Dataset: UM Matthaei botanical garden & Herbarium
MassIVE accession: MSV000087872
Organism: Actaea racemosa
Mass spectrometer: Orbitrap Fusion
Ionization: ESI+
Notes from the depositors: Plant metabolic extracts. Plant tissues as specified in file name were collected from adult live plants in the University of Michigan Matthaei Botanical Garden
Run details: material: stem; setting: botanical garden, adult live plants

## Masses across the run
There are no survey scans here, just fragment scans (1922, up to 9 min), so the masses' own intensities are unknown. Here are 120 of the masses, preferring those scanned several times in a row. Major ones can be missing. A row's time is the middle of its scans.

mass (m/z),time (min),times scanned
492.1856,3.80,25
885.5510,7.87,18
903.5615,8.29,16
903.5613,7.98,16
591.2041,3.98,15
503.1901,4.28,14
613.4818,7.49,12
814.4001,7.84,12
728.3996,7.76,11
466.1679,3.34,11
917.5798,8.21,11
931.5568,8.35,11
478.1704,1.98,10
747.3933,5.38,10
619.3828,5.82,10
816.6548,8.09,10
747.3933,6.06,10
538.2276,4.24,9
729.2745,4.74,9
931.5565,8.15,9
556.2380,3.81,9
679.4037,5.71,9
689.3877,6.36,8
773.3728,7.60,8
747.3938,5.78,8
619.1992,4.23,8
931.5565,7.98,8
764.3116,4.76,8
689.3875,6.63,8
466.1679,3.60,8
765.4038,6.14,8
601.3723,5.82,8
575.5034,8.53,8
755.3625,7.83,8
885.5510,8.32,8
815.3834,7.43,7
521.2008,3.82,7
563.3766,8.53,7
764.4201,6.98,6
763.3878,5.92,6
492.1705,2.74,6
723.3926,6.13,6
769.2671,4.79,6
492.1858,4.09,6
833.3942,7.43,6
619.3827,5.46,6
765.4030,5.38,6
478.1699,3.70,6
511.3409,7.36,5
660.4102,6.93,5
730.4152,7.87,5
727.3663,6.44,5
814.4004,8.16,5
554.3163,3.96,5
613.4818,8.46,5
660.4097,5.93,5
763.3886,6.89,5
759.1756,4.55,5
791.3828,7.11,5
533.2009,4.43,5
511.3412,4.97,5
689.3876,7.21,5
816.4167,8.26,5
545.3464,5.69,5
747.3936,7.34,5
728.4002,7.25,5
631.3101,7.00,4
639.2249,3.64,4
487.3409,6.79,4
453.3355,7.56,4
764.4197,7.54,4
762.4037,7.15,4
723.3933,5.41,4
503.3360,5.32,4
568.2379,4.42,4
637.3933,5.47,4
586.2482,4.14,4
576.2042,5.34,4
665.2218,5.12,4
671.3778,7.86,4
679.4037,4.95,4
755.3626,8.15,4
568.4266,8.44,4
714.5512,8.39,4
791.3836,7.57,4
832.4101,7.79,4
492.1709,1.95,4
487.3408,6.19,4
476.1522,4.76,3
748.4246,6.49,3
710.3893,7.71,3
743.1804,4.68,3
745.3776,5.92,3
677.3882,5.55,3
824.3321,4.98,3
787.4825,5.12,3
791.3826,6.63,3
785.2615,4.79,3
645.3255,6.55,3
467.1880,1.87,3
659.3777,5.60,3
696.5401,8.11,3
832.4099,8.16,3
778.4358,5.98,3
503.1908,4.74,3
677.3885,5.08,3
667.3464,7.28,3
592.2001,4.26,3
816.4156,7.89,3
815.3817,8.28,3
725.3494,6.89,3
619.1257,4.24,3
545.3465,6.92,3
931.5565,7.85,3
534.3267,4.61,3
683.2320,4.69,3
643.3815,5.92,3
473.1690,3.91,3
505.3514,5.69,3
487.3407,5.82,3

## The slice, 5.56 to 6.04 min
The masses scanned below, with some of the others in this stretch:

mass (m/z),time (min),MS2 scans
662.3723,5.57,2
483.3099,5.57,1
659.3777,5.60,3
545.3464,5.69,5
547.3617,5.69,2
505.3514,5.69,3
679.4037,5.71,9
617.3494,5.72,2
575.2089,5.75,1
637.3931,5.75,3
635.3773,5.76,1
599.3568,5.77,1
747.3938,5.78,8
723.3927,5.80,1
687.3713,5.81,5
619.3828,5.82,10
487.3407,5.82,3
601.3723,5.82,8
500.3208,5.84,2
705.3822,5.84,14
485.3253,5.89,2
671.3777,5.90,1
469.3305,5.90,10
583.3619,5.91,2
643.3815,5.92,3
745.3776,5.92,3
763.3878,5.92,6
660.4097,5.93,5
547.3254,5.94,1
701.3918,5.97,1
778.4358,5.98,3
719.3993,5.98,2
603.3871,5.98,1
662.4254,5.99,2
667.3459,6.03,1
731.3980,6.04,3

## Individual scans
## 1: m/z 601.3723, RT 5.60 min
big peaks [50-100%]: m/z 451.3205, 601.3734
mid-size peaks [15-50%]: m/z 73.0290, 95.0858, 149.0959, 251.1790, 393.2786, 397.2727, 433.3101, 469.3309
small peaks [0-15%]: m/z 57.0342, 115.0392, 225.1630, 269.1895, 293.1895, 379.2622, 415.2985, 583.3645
Ion formula C35H53O8+; adduct and structure open. Estimated probability 0.99.
Peak assignments:
601.3734 precursor
583.3645 C35H51O7+ (loss of H2O)
469.3309 C30H45O4+
451.3205 C30H43O3+
433.3101 C30H41O2+
397.2727 C26H37O3+
393.2786 C27H37O2+
379.2622 C26H35O2+
293.1895 C21H25O+
269.1895 C19H25O+
251.1790 C19H23+
225.1630 C17H21+
149.0959 C10H13O+
115.0392 C5H7O3+
95.0858 C7H11+
73.0290 C3H5O2+
57.0342 C3H5O+

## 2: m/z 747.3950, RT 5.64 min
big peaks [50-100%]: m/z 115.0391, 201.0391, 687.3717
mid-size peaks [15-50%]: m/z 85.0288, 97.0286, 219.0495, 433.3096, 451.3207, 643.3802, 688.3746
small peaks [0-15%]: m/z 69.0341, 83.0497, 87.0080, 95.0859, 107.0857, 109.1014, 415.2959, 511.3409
Ion C40H59O13+, likely [M+H]+ of C40H58O13; structure open. Estimated probability 0.92.
Peak assignments:
687.3717 C38H55O11+ (loss of C2H4O2)
511.3409 C32H47O5+
451.3207 C30H43O3+
433.3096 C30H41O2+
219.0495 C8H11O7+
201.0391 C8H9O6+
115.0391 C5H7O3+
109.1014 C8H13+
107.0857 C8H11+
97.0286 C5H5O2+
95.0859 C7H11+
87.0080 C3H3O3+
85.0288 C4H5O2+
83.0497 C5H7O+
69.0341 C4H5O+

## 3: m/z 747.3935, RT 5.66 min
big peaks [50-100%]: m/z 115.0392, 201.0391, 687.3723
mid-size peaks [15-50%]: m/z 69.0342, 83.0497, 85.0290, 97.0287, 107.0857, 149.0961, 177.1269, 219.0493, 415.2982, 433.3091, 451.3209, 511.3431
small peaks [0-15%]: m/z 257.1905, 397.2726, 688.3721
Ion C40H59O13+, likely [M+H]+ of C40H58O13; structure open. Estimated probability 0.92.
Peak assignments:
687.3723 C38H55O11+ (loss of C2H4O2)
511.3431 C32H47O5+
451.3209 C30H43O3+
433.3091 C30H41O2+
415.2982 C30H39O+
397.2726 C26H37O3+
257.1905 C18H25O+
219.0493 C8H11O7+
201.0391 C8H9O6+
177.1269 C12H17O+
149.0961 C10H13O+
115.0392 C5H7O3+
107.0857 C8H11+
97.0287 C5H5O2+
85.0290 C4H5O2+
83.0497 C5H7O+
69.0342 C4H5O+

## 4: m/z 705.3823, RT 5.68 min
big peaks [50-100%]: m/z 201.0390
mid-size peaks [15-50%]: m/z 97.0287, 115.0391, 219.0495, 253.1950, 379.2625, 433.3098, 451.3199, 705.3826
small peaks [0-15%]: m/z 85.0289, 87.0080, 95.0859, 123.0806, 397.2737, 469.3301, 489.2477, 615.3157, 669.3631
Ion formula C36H58NaO12+; adduct and structure open. Another ion of the same compound would help confirm this. Estimated probability 0.91.
Peak assignments:
705.3826 precursor
433.3098 C28H42NaO2+
253.1950 C19H25+
219.0495 C8H11O7+
201.0390 C8H9O6+
123.0806 C8H11O+
115.0391 C5H7O3+
97.0287 C5H5O2+
95.0859 C7H11+
87.0080 C3H3O3+
85.0289 C4H5O2+

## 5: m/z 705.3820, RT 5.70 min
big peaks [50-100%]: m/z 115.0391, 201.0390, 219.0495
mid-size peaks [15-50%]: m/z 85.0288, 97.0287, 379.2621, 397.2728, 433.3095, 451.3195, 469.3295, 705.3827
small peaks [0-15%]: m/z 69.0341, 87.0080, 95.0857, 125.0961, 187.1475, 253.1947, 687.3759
Ion formula C36H58NaO12+; adduct and structure open. Another ion of the same compound would help confirm this. Estimated probability 0.93.
Peak assignments:
705.3827 precursor
433.3095 C28H42NaO2+
253.1947 C19H25+
219.0495 C8H11O7+
201.0390 C8H9O6+
187.1475 C14H19+
115.0391 C5H7O3+
97.0287 C5H5O2+
95.0857 C7H11+
87.0080 C3H3O3+
85.0288 C4H5O2+
69.0341 C4H5O+

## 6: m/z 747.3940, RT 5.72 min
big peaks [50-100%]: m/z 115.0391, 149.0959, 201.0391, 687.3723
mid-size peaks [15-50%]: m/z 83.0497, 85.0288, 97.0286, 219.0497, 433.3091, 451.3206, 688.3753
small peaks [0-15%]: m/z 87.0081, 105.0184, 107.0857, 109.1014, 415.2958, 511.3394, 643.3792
Ion C40H59O13+, likely [M+H]+ of C40H58O13; structure open. Estimated probability 0.90.
Peak assignments:
687.3723 C38H55O11+ (loss of C2H4O2)
451.3206 C30H43O3+
433.3091 C30H41O2+
219.0497 C8H11O7+
201.0391 C8H9O6+
149.0959 C10H13O+
115.0391 C5H7O3+
109.1014 C8H13+
107.0857 C8H11+
105.0184 C3H5O4+
97.0286 C5H5O2+
87.0081 C3H3O3+
85.0288 C4H5O2+
83.0497 C5H7O+

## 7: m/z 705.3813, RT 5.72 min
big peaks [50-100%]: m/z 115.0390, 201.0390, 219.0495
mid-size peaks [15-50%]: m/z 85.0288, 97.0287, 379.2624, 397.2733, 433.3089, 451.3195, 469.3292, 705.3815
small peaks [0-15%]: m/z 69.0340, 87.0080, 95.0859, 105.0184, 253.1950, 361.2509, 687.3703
Ion formula C36H58NaO12+; adduct and structure open. Another ion of the same compound would help confirm this. Estimated probability 0.93.
Peak assignments:
705.3815 precursor
687.3703 C36H56NaO11+ (loss of H2O)
469.3292 C28H46NaO4+
433.3089 C28H42NaO2+
361.2509 C24H34NaO+
253.1950 C19H25+
219.0495 C8H11O7+
201.0390 C8H9O6+
115.0390 C5H7O3+
105.0184 C3H5O4+
97.0287 C5H5O2+
95.0859 C7H11+
87.0080 C3H3O3+
85.0288 C4H5O2+
69.0340 C4H5O+

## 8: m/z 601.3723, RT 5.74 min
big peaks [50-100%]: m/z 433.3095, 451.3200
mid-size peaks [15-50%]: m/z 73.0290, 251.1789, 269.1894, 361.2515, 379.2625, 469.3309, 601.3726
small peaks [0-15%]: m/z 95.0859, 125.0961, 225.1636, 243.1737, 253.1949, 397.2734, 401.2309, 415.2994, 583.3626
Ion formula C35H53O8+; adduct and structure open. Estimated probability 0.99.
Peak assignments:
601.3726 precursor
583.3626 C35H51O7+ (loss of H2O)
469.3309 C30H45O4+
451.3200 C30H43O3+
433.3095 C30H41O2+
401.2309 C24H33O5+
397.2734 C26H37O3+
379.2625 C26H35O2+
361.2515 C26H33O+
269.1894 C19H25O+
253.1949 C19H25+
251.1789 C19H23+
243.1737 C17H23O+
225.1636 C17H21+
95.0859 C7H11+
73.0290 C3H5O2+

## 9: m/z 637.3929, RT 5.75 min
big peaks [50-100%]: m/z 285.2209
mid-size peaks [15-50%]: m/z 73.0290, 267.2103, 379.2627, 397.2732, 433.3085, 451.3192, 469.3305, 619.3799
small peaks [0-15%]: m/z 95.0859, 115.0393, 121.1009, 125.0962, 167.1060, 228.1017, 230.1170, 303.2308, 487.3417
Ion C35H57O10+, likely [M+H]+ of C35H56O10; structure open. Estimated probability 0.71.
Peak assignments:
487.3417 C30H47O5+
469.3305 C30H45O4+
397.2732 C26H37O3+
303.2308 C20H31O2+
285.2209 C20H29O+
267.2103 C20H27+
167.1060 C10H15O2+
115.0393 C5H7O3+
95.0859 C7H11+
73.0290 C3H5O2+

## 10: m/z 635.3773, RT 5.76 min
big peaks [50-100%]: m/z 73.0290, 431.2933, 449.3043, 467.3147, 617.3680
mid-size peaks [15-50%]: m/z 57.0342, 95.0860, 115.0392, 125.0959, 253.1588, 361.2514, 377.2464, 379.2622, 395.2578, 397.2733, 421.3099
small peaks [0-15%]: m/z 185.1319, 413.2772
Ion C35H55O10+, likely [M+H]+ of C35H54O10; structure open. Estimated probability 0.93.
Peak assignments:
617.3680 C35H53O9+ (loss of H2O)
467.3147 C30H43O4+
421.3099 C29H41O2+
397.2733 C26H37O3+
395.2578 C26H35O3+
379.2622 C26H35O2+
253.1588 C18H21O+
185.1319 C14H17+
115.0392 C5H7O3+
95.0860 C7H11+
73.0290 C3H5O2+
57.0342 C3H5O+
Chance of each structure for C35H54O10 [M+H]+:
CC1CC2OC3(OC2C(C)(C)O)C(O)C2(C)C4=CCC5C(C)(C)C(OC6OCC(O)C(O)C6O)CCC56CC46CC(O)C2(C)C13, p=25%
CC1CC2OC3(OC2C(C)(C)O)C1C1(C)CC(O)C24CC25CCC(OC2OCC(O)C(O)C2O)C(C)(C)C5CC=C4C1(C)C3O (in silico), p=12%
CC1CC(C(O)C(C)(C)O)OC2(O)C(=O)C3(C)C4=CCC5C(C)(C)C(OC6OCC(O)C(O)C6O)CCC56CC46CCC3(C)C12, p=6%
not listed, p=57%

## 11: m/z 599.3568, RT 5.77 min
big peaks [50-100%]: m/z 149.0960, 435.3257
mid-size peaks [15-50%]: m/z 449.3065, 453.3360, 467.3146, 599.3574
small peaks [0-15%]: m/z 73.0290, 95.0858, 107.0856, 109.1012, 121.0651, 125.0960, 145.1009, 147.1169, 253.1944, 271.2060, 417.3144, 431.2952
Comes out with scan 10, and together they fit one molecule, C35H54O10, as [M+H]+ there and [M+H-2H2O]+ here. So this ion is probably C35H51O8+.
Peak assignments:
599.3574 precursor
467.3146 C30H43O4+
453.3360 C30H45O3+
449.3065 C30H41O3+
435.3257 C30H43O2+
431.2952 C30H39O2+
417.3144 C30H41O+
271.2060 C19H27O+
253.1944 C19H25+
149.0960 C10H13O+
147.1169 C11H15+
145.1009 C11H13+
121.0651 C8H9O+
109.1012 C8H13+
107.0856 C8H11+
95.0858 C7H11+
73.0290 C3H5O2+

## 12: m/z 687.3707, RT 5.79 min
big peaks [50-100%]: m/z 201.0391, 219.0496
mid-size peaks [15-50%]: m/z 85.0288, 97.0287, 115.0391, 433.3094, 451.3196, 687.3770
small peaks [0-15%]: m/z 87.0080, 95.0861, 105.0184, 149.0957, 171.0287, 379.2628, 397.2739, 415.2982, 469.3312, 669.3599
Tentative composition C38H55O11+. Estimated probability 0.76.
Peak assignments:
687.3770 precursor
469.3312 C30H45O4+
451.3196 C30H43O3+
433.3094 C30H41O2+
415.2982 C30H39O+
397.2739 C26H37O3+
379.2628 C26H35O2+
219.0496 C8H11O7+
201.0391 C8H9O6+
171.0287 C7H7O5+
149.0957 C10H13O+
115.0391 C5H7O3+
105.0184 C3H5O4+
97.0287 C5H5O2+
95.0861 C7H11+
87.0080 C3H3O3+
85.0288 C4H5O2+

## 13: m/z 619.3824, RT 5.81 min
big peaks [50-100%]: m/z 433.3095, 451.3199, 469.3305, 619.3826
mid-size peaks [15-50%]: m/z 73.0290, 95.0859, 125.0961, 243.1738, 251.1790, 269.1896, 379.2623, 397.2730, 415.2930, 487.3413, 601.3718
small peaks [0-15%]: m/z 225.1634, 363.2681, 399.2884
Elutes with scan 9, and together they fit one molecule, C35H56O10, as [M+H]+ there and [M+H-H2O]+ here. Without that clue: Tentatively CC1CC2OC3(OC2C(C)(C)O)C1C1(C)CCC24CC25CCC(OC2OCC(O)C(O)C2O)C(C)(C)C5CC=C4C1(C)C3O or a related isomer (C35H54O9, [M+H]+). Estimated probability 0.55.
Peak assignments:
619.3826 precursor
601.3718 C35H53O8+ (loss of H2O)
487.3413 C30H47O5+
469.3305 C30H45O4+
451.3199 C30H43O3+
399.2884 C26H39O3+
397.2730 C26H37O3+
379.2623 C26H35O2+
363.2681 C26H35O+
269.1896 C19H25O+
251.1790 C19H23+
243.1738 C17H23O+
225.1634 C17H21+
95.0859 C7H11+
73.0290 C3H5O2+

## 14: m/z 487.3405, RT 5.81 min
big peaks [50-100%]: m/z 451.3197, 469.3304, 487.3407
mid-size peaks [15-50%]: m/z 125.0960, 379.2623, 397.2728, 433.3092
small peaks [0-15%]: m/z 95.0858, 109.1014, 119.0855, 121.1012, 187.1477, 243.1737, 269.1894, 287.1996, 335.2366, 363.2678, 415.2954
Ion formula C30H47O5+; adduct and structure open. Estimated probability 1.00. Class: Steroids and steroid derivatives.
Peak assignments:
487.3407 precursor
469.3304 C30H45O4+ (loss of H2O)
451.3197 C30H43O3+ (loss of 2 H2O)
433.3092 C30H41O2+ (loss of 3 H2O)
397.2728 C26H37O3+ (loss of C4H10O2)
287.1996 C19H27O2+
269.1894 C19H25O+
243.1737 C17H23O+
187.1477 C14H19+
119.0855 C9H11+
109.1014 C8H13+
95.0858 C7H11+

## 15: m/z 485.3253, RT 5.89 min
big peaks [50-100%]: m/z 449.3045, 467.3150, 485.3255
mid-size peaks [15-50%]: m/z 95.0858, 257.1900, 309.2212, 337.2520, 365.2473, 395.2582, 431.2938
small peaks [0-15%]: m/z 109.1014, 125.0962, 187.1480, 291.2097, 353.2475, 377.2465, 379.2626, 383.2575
Ion formula C30H45O5+; adduct and structure open. Estimated probability 1.00.
Peak assignments:
485.3255 precursor
467.3150 C30H43O4+ (loss of H2O)
449.3045 C30H41O3+ (loss of 2 H2O)
431.2938 C30H39O2+ (loss of 3 H2O)
395.2582 C26H35O3+ (loss of C4H10O2)
383.2575 C25H35O3+
379.2626 C26H35O2+
365.2473 C25H33O2+
353.2475 C24H33O2+
337.2520 C24H33O+
309.2212 C22H29O+
291.2097 C22H27+
257.1900 C18H25O+
187.1480 C14H19+
109.1014 C8H13+
95.0858 C7H11+

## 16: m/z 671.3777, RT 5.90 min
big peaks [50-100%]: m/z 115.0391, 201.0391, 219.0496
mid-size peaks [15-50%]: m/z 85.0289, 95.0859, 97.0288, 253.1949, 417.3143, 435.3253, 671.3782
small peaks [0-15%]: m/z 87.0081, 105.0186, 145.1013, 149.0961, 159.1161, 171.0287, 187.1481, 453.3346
Tentative composition C36H56NaO10+. Another ion of the same compound would help confirm this. Estimated probability 0.69.
Peak assignments:
671.3782 precursor
253.1949 C19H25+
219.0496 C8H11O7+
201.0391 C8H9O6+
187.1481 C14H19+
171.0287 C7H7O5+
159.1161 C12H15+
149.0961 C10H13O+
145.1013 C11H13+
115.0391 C5H7O3+
105.0186 C3H5O4+
97.0288 C5H5O2+
95.0859 C7H11+
87.0081 C3H3O3+
85.0289 C4H5O2+

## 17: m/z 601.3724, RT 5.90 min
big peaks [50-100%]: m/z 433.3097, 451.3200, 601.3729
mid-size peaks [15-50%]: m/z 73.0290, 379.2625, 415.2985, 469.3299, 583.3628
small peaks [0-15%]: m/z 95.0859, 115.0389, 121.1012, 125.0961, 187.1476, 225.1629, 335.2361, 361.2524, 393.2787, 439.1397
Elutes with scan 13, and the two masses fit one molecule, C35H54O9, as [M+H]+ there and [M+H-H2O]+ here. So this ion is probably C35H53O8+.
Peak assignments:
601.3729 precursor
583.3628 C35H51O7+ (loss of H2O)
469.3299 C30H45O4+
451.3200 C30H43O3+
433.3097 C30H41O2+
393.2787 C27H37O2+
379.2625 C26H35O2+
361.2524 C26H33O+
335.2361 C24H31O+
225.1629 C17H21+
187.1476 C14H19+
115.0389 C5H7O3+
95.0859 C7H11+
73.0290 C3H5O2+

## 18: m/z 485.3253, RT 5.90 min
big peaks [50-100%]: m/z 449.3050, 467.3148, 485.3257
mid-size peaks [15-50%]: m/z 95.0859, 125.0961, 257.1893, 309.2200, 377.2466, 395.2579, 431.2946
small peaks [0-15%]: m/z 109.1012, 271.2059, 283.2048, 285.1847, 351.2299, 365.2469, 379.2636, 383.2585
Ion formula C30H45O5+; adduct and structure open. Estimated probability 1.00.
Peak assignments:
485.3257 precursor
467.3148 C30H43O4+ (loss of H2O)
449.3050 C30H41O3+ (loss of 2 H2O)
431.2946 C30H39O2+ (loss of 3 H2O)
395.2579 C26H35O3+ (loss of C4H10O2)
383.2585 C25H35O3+
379.2636 C26H35O2+
365.2469 C25H33O2+
309.2200 C22H29O+
285.1847 C19H25O2+
283.2048 C20H27O+
271.2059 C19H27O+
257.1893 C18H25O+
109.1012 C8H13+
95.0859 C7H11+

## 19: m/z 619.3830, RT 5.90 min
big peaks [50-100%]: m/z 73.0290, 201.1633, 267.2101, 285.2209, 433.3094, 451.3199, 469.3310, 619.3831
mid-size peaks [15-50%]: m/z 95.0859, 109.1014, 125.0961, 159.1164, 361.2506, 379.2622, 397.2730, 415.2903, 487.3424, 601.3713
Appears at about the same time as scan 9, and together they fit one molecule, C35H56O10, as [M+H]+ there and [M+H-H2O]+ here. That would make the ion C35H55O9+.
Peak assignments:
619.3831 precursor
601.3713 C35H53O8+ (loss of H2O)
487.3424 C30H47O5+
469.3310 C30H45O4+
451.3199 C30H43O3+
397.2730 C26H37O3+
379.2622 C26H35O2+
285.2209 C20H29O+
267.2101 C20H27+
201.1633 C15H21+
159.1164 C12H15+
109.1014 C8H13+
95.0859 C7H11+
73.0290 C3H5O2+

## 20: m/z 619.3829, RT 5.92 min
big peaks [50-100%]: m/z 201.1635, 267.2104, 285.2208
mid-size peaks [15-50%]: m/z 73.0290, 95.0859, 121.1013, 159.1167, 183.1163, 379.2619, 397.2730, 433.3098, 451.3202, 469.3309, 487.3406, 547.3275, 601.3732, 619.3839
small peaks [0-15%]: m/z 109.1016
Comes out with scan 9, and together they fit one molecule, C35H56O10, as [M+H]+ there and [M+H-H2O]+ here. So this ion is probably C35H55O9+.
Peak assignments:
619.3839 precursor
601.3732 C35H53O8+ (loss of H2O)
547.3275 C31H47O8+ (loss of C4H8O)
487.3406 C30H47O5+
469.3309 C30H45O4+
451.3202 C30H43O3+
397.2730 C26H37O3+
379.2619 C26H35O2+
285.2208 C20H29O+
267.2104 C20H27+
201.1635 C15H21+
183.1163 C14H15+
159.1167 C12H15+
109.1016 C8H13+
95.0859 C7H11+
73.0290 C3H5O2+

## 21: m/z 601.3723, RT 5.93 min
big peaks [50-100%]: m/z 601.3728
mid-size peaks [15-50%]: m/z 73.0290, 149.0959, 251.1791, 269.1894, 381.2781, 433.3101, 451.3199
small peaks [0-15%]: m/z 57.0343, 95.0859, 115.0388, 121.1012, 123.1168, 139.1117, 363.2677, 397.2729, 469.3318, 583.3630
Appears at about the same time as scan 13, and the two masses fit one molecule, C35H54O9, as [M+H]+ there and [M+H-H2O]+ here. The ion is then C35H53O8+.
Peak assignments:
601.3728 precursor
583.3630 C35H51O7+ (loss of H2O)
469.3318 C30H45O4+
451.3199 C30H43O3+
433.3101 C30H41O2+
397.2729 C26H37O3+
381.2781 C26H37O2+
363.2677 C26H35O+
269.1894 C19H25O+
251.1791 C19H23+
149.0959 C10H13O+
139.1117 C9H15O+
123.1168 C9H15+
115.0388 C5H7O3+
95.0859 C7H11+
73.0290 C3H5O2+
57.0343 C3H5O+

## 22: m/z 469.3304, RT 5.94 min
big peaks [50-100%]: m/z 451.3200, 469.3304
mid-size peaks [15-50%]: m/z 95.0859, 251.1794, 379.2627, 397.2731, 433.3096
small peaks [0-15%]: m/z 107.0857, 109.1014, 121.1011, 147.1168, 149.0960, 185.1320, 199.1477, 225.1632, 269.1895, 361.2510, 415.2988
Ion formula C30H45O4+; adduct and structure open. Estimated probability 1.00.
Peak assignments:
469.3304 precursor
451.3200 C30H43O3+ (loss of H2O)
433.3096 C30H41O2+ (loss of 2 H2O)
415.2988 C30H39O+ (loss of 3 H2O)
397.2731 C26H37O3+ (loss of C4H8O)
379.2627 C26H35O2+ (loss of C4H10O2)
269.1895 C19H25O+
251.1794 C19H23+
225.1632 C17H21+
199.1477 C15H19+
185.1320 C14H17+
149.0960 C10H13O+
147.1168 C11H15+
109.1014 C8H13+
107.0857 C8H11+
95.0859 C7H11+

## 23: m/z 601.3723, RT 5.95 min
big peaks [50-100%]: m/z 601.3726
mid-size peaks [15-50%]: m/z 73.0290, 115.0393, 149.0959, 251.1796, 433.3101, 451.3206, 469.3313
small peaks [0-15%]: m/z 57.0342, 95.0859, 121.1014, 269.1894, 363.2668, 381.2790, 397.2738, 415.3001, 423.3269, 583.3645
Appears at about the same time as scan 13, and the two masses fit one molecule, C35H54O9, as [M+H]+ there and [M+H-H2O]+ here. So this ion is probably C35H53O8+.
Peak assignments:
601.3726 precursor
583.3645 C35H51O7+ (loss of H2O)
469.3313 C30H45O4+
451.3206 C30H43O3+
433.3101 C30H41O2+
423.3269 C29H43O2+
397.2738 C26H37O3+
381.2790 C26H37O2+
363.2668 C26H35O+
269.1894 C19H25O+
251.1796 C19H23+
149.0959 C10H13O+
115.0393 C5H7O3+
95.0859 C7H11+
73.0290 C3H5O2+
57.0342 C3H5O+

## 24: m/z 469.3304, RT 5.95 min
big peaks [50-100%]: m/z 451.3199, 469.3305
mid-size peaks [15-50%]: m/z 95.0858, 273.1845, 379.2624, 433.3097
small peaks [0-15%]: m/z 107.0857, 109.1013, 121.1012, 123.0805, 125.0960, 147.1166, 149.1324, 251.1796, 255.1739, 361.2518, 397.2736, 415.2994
Ion formula C30H45O4+; adduct and structure open. Estimated probability 1.00. Class: Steroids and steroid derivatives.
Peak assignments:
469.3305 precursor
451.3199 C30H43O3+ (loss of H2O)
433.3097 C30H41O2+ (loss of 2 H2O)
415.2994 C30H39O+ (loss of 3 H2O)
397.2736 C26H37O3+ (loss of C4H8O)
379.2624 C26H35O2+ (loss of C4H10O2)
273.1845 C18H25O2+
255.1739 C18H23O+
251.1796 C19H23+
149.1324 C11H17+
147.1166 C11H15+
123.0805 C8H11O+
109.1013 C8H13+
107.0857 C8H11+
95.0858 C7H11+

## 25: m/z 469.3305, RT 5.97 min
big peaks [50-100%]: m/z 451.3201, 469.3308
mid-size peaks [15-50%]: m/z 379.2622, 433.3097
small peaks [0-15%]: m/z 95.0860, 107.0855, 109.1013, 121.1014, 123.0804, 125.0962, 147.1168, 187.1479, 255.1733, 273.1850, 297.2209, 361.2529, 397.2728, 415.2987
Ion formula C30H45O4+; adduct and structure open. Estimated probability 1.00.
Peak assignments:
469.3308 precursor
451.3201 C30H43O3+ (loss of H2O)
433.3097 C30H41O2+ (loss of 2 H2O)
415.2987 C30H39O+ (loss of 3 H2O)
397.2728 C26H37O3+ (loss of C4H8O)
379.2622 C26H35O2+ (loss of C4H10O2)
297.2209 C21H29O+
273.1850 C18H25O2+
255.1733 C18H23O+
187.1479 C14H19+
147.1168 C11H15+
123.0804 C8H11O+
109.1013 C8H13+
107.0855 C8H11+
95.0860 C7H11+

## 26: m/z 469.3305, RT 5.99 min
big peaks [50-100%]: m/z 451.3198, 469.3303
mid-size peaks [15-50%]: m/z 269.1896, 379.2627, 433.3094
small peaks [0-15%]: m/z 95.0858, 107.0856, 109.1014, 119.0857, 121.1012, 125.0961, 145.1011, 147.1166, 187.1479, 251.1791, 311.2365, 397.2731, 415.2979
Ion formula C30H45O4+; adduct and structure open. Estimated probability 1.00.
Peak assignments:
469.3303 precursor
451.3198 C30H43O3+ (loss of H2O)
433.3094 C30H41O2+ (loss of 2 H2O)
415.2979 C30H39O+ (loss of 3 H2O)
397.2731 C26H37O3+ (loss of C4H8O)
379.2627 C26H35O2+ (loss of C4H10O2)
311.2365 C22H31O+
269.1896 C19H25O+
251.1791 C19H23+
187.1479 C14H19+
147.1166 C11H15+
145.1011 C11H13+
119.0857 C9H11+
109.1014 C8H13+
107.0856 C8H11+
95.0858 C7H11+

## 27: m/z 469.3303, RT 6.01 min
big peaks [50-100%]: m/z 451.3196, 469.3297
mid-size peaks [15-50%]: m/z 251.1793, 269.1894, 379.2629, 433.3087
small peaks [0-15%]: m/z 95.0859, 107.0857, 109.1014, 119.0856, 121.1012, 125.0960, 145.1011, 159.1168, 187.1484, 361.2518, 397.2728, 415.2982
Ion formula C30H45O4+; adduct and structure open. Estimated probability 1.00.
Peak assignments:
469.3297 precursor
451.3196 C30H43O3+ (loss of H2O)
433.3087 C30H41O2+ (loss of 2 H2O)
415.2982 C30H39O+ (loss of 3 H2O)
397.2728 C26H37O3+ (loss of C4H8O)
379.2629 C26H35O2+ (loss of C4H10O2)
269.1894 C19H25O+
251.1793 C19H23+
187.1484 C14H19+
159.1168 C12H15+
145.1011 C11H13+
119.0856 C9H11+
109.1014 C8H13+
107.0857 C8H11+
95.0859 C7H11+

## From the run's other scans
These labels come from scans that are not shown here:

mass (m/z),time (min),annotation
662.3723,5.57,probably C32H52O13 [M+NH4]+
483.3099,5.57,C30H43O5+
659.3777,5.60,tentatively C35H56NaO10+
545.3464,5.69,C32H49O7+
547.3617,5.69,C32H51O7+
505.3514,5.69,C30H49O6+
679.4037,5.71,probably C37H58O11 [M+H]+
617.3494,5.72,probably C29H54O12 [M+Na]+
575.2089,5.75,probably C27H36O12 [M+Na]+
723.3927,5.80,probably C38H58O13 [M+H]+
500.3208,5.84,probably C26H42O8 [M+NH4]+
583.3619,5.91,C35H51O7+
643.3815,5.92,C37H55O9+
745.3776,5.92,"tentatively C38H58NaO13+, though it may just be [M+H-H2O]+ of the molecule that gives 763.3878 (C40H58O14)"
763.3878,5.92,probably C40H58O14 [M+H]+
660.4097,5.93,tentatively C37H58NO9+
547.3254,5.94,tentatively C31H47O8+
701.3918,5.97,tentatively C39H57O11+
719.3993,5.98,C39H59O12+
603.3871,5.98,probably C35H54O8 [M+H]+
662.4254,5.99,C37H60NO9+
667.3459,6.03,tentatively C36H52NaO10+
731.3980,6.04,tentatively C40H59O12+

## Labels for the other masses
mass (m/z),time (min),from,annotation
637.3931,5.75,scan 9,probably C35H56O10 [M+H]+
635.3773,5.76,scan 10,probably C35H54O10 [M+H]+
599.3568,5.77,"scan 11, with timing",probably [M+H-2H2O]+ of the molecule that gives 635.3773 (C35H54O10)
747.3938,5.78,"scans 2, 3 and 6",probably C40H58O13 [M+H]+
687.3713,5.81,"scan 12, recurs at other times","tentatively C38H55O11+ (perhaps background, or a peak's tail)"
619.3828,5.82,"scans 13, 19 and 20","tentatively CC1CC2OC3(OC2C(C)(C)O)C1C1(C)CCC24CC25CCC(OC2OCC(O)C(O)C2O)C(C)(C)C5CC=C4C1(C)C3O or an isomer, C35H54O9 [M+H]+"
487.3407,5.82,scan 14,C30H47O5+
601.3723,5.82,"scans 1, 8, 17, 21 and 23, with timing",probably [M+H-H2O]+ of the molecule that gives 619.3828 (C35H54O9)
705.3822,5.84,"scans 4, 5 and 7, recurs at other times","probably C36H58NaO12+ (perhaps background, or a peak's tail)"
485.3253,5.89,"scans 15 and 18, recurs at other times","C30H45O5+ (perhaps background, or a peak's tail)"
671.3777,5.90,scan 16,tentatively C36H56NaO10+
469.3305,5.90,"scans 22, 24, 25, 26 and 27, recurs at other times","C30H45O4+ (perhaps background, or a peak's tail)"
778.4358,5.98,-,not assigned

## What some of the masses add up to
- At 5.76 min, 2 masses probably come from one molecule, C35H54O10: 635.3773 [M+H]+ and 599.3568 [M+H-2H2O]+.
- At 5.82 min, 2 masses probably come from one molecule, tentatively CC1CC2OC3(OC2C(C)(C)O)C1C1(C)CCC24CC25CCC(OC2OCC(O)C(O)C2O)C(C)(C)C5CC=C4C1(C)C3O or an isomer (C35H54O9): 619.3828 [M+H]+ and 601.3723 [M+H-H2O]+.